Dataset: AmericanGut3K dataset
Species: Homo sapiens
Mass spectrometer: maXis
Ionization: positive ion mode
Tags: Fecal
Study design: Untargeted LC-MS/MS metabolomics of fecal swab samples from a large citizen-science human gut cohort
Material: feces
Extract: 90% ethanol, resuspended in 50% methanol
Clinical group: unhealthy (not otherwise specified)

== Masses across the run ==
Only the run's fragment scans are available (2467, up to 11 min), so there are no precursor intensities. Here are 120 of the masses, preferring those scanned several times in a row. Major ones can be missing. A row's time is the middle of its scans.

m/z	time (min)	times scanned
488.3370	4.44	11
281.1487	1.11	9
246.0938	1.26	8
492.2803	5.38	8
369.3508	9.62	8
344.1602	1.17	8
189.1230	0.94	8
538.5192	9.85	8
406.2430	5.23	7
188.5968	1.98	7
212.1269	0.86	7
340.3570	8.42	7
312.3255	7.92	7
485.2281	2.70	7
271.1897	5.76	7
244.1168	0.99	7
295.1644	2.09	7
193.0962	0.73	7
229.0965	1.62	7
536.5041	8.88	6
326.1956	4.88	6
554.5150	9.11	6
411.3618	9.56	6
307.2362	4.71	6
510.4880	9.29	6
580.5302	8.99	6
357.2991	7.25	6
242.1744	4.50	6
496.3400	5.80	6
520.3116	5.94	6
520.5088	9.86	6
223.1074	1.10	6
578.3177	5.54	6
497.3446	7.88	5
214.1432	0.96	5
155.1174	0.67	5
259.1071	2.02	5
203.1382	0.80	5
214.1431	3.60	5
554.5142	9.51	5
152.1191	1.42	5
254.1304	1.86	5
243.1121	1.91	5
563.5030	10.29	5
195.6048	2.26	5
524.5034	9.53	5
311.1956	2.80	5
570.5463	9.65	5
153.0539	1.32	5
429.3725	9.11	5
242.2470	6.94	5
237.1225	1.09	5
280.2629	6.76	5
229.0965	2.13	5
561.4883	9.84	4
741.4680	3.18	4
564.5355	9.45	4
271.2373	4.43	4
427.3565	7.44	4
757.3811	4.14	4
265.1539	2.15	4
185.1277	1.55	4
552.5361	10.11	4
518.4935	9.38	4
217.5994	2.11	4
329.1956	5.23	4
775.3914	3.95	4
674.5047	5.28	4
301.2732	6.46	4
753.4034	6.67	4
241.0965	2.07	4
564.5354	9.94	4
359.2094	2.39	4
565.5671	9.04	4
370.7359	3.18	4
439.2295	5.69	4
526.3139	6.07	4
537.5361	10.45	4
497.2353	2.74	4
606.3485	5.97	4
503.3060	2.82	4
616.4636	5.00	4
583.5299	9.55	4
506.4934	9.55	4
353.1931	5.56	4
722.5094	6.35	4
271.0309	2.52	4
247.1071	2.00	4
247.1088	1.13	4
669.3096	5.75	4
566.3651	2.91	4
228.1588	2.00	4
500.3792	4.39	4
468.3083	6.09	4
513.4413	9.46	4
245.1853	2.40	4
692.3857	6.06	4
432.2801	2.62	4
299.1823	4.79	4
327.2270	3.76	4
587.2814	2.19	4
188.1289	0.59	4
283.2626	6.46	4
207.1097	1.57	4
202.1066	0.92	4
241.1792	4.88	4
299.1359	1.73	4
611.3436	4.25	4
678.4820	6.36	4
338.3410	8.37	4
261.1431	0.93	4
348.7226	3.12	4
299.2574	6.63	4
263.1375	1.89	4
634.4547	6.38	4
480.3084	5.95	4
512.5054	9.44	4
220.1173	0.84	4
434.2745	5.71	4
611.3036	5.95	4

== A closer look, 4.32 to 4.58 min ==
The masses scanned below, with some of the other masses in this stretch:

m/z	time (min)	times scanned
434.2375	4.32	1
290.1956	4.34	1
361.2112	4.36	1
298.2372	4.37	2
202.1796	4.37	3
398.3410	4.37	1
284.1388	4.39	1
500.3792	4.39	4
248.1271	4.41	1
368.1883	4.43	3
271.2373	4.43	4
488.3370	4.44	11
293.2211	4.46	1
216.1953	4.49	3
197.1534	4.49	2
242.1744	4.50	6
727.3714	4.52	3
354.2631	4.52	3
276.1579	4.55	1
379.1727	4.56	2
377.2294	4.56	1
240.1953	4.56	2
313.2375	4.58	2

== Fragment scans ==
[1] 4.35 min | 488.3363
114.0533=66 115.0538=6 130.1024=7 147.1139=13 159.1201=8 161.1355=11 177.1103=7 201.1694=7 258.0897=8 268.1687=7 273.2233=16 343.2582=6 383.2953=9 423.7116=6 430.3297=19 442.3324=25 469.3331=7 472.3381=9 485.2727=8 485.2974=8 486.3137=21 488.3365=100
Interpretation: Tentative composition C29H46NO5+.

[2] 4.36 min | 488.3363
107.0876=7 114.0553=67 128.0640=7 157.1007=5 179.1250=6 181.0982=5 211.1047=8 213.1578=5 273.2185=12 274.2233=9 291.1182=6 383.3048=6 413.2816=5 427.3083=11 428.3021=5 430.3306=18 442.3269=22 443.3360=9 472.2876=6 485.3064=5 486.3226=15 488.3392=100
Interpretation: Fragments with one fitting formula: 157.1007 C12H13+, 114.0553 C5H8NO2+.

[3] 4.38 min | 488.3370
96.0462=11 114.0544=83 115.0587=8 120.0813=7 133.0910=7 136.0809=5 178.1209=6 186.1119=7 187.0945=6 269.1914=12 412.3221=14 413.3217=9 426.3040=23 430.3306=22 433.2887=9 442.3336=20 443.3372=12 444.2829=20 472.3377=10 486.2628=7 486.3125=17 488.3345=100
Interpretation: Composition C29H46NO5+; not identified further.

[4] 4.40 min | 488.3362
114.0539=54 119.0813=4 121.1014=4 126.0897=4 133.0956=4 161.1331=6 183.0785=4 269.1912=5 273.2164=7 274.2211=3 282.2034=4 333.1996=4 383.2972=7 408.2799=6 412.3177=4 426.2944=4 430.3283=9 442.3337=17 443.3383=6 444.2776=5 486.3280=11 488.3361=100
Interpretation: Tentative composition C29H46NO5+. Confidence 0.59.
Annotated peaks:
- 114.0539 C5H8NO2+
- 121.1014 C9H13+
- 430.3283 C27H44NO3+ (loss of C2H2O2)
- 488.3361 C29H46NO5+ (precursor)

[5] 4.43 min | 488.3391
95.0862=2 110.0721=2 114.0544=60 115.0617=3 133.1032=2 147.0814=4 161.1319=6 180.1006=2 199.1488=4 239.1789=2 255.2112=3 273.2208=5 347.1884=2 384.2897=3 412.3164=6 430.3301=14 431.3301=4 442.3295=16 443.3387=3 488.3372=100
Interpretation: Tentative composition C29H46NO5+. Confidence 0.75. Likely class: Steroids and steroid derivatives. This scan alone may not settle the call.
Annotated peaks:
- 95.0862 C7H11+
- 114.0544 C5H8NO2+
- 161.1319 C12H17+
- 255.2112 C19H27+
- 273.2208 C19H29O+
- 384.2897 C25H38NO2+ (loss of C4H8O3)
- 430.3301 C27H44NO3+ (loss of C2H2O2)
- 442.3295 C28H44NO3+ (loss of CH2O2)
- 488.3372 C29H46NO5+ (precursor)

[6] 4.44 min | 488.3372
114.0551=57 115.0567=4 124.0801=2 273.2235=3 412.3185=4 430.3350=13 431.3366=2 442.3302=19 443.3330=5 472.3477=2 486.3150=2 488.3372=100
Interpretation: Tentative composition C29H46NO5+. Confidence 0.83.
Annotated peaks:
- 114.0551 C5H8NO2+
- 412.3185 C27H42NO2+ (loss of C2H4O3)
- 442.3302 C28H44NO3+ (loss of CH2O2)
- 488.3372 C29H46NO5+ (precursor)
Candidates for C29H45NO5 [M+H]+, with the chance of each:
- 19% C#CCC(NC(=O)CCC(C)C1CCC2C3C(O)CC4CC(O)CCC4(C)C3CCC12C)C(=O)O
- 81% other

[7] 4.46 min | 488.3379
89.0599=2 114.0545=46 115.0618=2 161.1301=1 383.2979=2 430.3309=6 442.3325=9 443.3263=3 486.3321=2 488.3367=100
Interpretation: Tentative composition C29H46NO5+. Confidence 0.76. Likely class: Steroids and steroid derivatives.
Annotated peaks:
- 114.0545 C5H8NO2+
- 430.3309 C27H44NO3+ (loss of C2H2O2)
- 442.3325 C28H44NO3+ (loss of CH2O2)
- 488.3367 C29H46NO5+ (precursor)

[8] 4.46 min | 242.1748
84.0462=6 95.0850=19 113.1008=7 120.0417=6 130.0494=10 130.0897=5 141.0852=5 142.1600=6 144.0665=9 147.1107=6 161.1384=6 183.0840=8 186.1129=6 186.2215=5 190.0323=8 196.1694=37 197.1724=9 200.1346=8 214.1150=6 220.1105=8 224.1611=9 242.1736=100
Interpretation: Composition C13H24NO3+; not identified further.

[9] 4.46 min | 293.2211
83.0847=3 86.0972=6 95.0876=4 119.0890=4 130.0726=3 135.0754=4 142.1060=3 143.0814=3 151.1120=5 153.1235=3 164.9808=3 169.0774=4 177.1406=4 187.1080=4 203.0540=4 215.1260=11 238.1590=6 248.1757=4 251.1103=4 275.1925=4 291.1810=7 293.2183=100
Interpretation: Tentative composition C15H30N2NaO2+. Another ion of the same compound would help confirm this.

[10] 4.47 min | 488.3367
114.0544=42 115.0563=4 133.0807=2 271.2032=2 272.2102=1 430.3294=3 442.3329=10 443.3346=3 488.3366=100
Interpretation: Composition C29H46NO5+; not identified further. This scan alone may not settle the call. Confidence 0.95.
Annotated peaks:
- 114.0544 C5H8NO2+
- 430.3294 C27H44NO3+ (loss of C2H2O2)
- 488.3366 C29H46NO5+ (precursor)
Candidates for C29H45NO5 [M+H]+, with the chance of each:
- 13% C#CCC(NC(=O)CCC(C)C1CCC2C3C(O)CC4CC(O)CCC4(C)C3CCC12C)C(=O)O
- 87% other

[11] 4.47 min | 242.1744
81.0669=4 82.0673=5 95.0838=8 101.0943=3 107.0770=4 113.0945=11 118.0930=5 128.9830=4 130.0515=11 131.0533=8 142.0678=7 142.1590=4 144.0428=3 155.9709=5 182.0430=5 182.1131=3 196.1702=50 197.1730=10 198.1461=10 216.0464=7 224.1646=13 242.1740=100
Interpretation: Tentative composition C13H24NO3+.

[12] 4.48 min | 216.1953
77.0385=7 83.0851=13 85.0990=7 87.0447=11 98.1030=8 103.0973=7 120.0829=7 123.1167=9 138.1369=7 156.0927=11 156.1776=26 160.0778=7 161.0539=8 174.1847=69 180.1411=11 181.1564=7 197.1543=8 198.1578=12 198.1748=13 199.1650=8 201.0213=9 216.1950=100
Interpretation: Composition C12H26NO2+; not identified further.

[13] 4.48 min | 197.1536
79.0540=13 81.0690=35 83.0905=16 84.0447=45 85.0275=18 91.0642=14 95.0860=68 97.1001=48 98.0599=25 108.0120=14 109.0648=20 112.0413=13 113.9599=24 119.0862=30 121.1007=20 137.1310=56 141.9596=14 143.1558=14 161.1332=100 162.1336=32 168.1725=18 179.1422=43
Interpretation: Composition C12H21O2+; not identified further.

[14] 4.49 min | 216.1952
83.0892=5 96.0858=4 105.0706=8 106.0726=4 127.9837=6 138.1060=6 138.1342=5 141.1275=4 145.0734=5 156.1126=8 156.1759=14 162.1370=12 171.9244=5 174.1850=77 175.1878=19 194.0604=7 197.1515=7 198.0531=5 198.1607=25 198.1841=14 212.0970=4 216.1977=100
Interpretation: Neutral losses: H2O to 198.1841, C2H2O to 174.1850. Candidate ion formulas, none certain: C12H26NO2+, score 0.71. Under C12H26NO2+: peaks explained: 198.1841 C12H24NO+, 174.1850 C10H24NO+, 141.1275 C9H17O+, 105.0706 C8H9+.

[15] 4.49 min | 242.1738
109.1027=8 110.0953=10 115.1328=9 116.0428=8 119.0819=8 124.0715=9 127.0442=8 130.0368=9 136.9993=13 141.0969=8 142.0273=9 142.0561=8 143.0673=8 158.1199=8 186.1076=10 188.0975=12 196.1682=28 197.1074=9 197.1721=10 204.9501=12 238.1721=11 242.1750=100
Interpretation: Composition C13H24NO3+; not identified further. This scan alone may not settle the call.

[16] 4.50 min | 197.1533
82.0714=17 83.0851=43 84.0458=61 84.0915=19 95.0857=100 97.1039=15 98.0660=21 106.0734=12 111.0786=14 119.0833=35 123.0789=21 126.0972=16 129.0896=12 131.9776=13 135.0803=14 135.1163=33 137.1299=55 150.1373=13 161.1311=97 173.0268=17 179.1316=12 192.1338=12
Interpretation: Likely formula C12H20O2 ([M+H]+, ion C12H21O2+).

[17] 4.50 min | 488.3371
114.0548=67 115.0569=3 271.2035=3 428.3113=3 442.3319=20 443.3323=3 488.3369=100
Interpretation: Tentative composition C29H46NO5+. Confidence 0.76. Likely class: Steroids and steroid derivatives.
Annotated peaks:
- 114.0548 C5H8NO2+
- 442.3319 C28H44NO3+ (loss of CH2O2)
- 488.3369 C29H46NO5+ (precursor)

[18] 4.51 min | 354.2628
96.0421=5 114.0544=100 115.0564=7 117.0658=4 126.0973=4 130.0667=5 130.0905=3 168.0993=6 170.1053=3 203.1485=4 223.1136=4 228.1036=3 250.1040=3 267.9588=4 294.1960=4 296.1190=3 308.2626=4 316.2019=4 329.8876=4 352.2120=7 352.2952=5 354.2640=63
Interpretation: Tentative composition C20H36NO4+. Confidence 0.83.
Annotated peaks:
- 114.0544 C5H8NO2+
- 354.2640 C20H36NO4+ (precursor)

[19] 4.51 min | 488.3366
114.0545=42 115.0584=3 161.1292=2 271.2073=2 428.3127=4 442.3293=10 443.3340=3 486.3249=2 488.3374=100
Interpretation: Tentative composition C29H46NO5+. Confidence 0.76. Likely class: Steroids and steroid derivatives.
Annotated peaks:
- 114.0545 C5H8NO2+
- 428.3127 C27H42NO3+ (loss of C2H4O2)
- 442.3293 C28H44NO3+ (loss of CH2O2)
- 488.3374 C29H46NO5+ (precursor)

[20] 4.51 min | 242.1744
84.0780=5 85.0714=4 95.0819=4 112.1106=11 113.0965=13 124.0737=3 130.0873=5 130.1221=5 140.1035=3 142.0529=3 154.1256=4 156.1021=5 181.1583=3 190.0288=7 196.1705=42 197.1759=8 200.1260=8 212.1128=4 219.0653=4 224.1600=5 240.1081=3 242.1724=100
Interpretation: Neutral losses: C3H6 to 200.1260. Fragments with one fitting formula: 156.1021 C8H14NO2+, 113.0965 C7H13O+.

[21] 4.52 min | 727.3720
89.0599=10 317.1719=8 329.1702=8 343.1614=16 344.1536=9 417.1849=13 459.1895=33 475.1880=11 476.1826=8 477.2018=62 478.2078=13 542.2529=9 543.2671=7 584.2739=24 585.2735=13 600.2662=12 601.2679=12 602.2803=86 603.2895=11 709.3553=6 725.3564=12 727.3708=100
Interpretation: Fragments with one fitting formula: 89.0599 C4H9O2+.

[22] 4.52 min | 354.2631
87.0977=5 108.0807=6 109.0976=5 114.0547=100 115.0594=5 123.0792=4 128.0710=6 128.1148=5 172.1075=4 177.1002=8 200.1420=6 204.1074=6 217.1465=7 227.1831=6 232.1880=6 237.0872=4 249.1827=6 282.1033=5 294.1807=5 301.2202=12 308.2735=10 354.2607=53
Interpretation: Composition C20H36NO4+; not identified further. Confidence 0.95.
Annotated peaks:
- 108.0807 C7H10N+
- 114.0547 C5H8NO2+
- 123.0792 C8H11O+
- 128.0710 C6H10NO2+
- 354.2607 C20H36NO4+ (precursor)
Candidates for C20H32O4 [M+NH4]+, with the chance of each:
- 10% Prostaglandin A1, CCCCCC(O)C=CC1C=CC(=O)C1CCCCCCC(=O)O
- 90% other

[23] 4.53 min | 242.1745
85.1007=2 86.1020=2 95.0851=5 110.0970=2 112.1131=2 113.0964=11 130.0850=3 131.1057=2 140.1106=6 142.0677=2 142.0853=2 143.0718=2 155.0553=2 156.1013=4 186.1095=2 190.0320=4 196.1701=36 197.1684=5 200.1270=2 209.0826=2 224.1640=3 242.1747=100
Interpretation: Composition C13H24NO3+; not identified further. Confidence 0.99. Likely class: Carboxylic acids and derivatives.
Annotated peaks:
- 85.1007 C6H13+ (loss of C7H11NO3)
- 95.0851 C7H11+ (loss of C6H13NO3)
- 110.0970 C7H12N+ (loss of C6H12O3)
- 113.0964 C7H13O+ (loss of C6H11NO2)
- 130.0850 C6H12NO2+ (loss of C7H12O)
- 131.1057 C7H15O2+ (loss of C6H9NO)
- 142.0853 C7H12NO2+ (loss of C6H12O)
- 156.1013 C8H14NO2+ (loss of C5H10O)
- 196.1701 C12H22NO+ (loss of CH2O2)
- 200.1270 C10H18NO3+ (loss of C3H6)
- 224.1640 C13H22NO2+ (loss of H2O)
- 242.1747 C13H24NO3+ (precursor)

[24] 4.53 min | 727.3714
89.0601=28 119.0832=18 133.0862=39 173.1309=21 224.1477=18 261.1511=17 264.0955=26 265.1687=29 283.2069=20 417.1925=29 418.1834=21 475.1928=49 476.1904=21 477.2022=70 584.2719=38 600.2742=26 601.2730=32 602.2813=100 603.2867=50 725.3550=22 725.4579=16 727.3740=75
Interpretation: Fragments with one fitting formula: 133.0862 C6H13O3+, 89.0601 C4H9O2+.

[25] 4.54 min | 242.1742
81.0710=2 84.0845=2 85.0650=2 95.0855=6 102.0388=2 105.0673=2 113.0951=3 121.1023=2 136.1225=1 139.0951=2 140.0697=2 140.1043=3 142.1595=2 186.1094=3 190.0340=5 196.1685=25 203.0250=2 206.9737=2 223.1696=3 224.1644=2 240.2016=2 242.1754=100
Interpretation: Likely formula C13H23NO3 ([M+H]+, ion C13H24NO3+). Confidence 0.77. Likely class: Carboxylic acids and derivatives.
Annotated peaks:
- 85.0650 C5H9O+ (loss of C8H15NO2)
- 95.0855 C7H11+ (loss of C6H13NO3)
- 113.0951 C7H13O+ (loss of C6H11NO2)
- 140.0697 C7H10NO2+ (loss of C6H14O)
- 142.1595 C9H20N+ (loss of C4H4O3)
- 196.1685 C12H22NO+ (loss of CH2O2)
- 224.1644 C13H22NO2+ (loss of H2O)
- 242.1754 C13H24NO3+ (precursor)

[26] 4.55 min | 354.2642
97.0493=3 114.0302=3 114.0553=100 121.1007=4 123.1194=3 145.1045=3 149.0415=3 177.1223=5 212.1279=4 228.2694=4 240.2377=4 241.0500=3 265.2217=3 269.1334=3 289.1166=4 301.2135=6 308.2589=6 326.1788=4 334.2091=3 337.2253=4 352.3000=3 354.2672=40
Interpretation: Composition C20H36NO4+; not identified further. Confidence 0.96.
Annotated peaks:
- 114.0553 C5H8NO2+
- 121.1007 C9H13+
- 308.2589 C19H34NO2+ (loss of CH2O2)

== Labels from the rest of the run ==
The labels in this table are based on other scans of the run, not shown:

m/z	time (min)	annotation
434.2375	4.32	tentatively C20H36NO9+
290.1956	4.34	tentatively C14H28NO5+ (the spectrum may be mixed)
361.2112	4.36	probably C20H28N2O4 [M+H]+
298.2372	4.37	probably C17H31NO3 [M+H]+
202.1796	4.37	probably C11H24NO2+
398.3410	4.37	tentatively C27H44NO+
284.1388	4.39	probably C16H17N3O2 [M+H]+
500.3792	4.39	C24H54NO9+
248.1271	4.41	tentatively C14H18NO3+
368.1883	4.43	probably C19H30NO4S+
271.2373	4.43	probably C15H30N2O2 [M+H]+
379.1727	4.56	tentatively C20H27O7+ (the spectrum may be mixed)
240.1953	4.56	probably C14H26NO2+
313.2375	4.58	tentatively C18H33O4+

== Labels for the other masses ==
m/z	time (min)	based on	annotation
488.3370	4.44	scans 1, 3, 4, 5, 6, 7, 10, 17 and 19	tentatively C29H46NO5+
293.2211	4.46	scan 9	tentatively C15H30N2NaO2+
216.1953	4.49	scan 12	probably C12H26NO2+
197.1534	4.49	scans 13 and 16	probably C12H20O2 [M+H]+
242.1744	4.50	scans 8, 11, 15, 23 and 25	probably C13H23NO3 [M+H]+
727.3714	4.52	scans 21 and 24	no label
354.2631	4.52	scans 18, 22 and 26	tentatively C20H36NO4+
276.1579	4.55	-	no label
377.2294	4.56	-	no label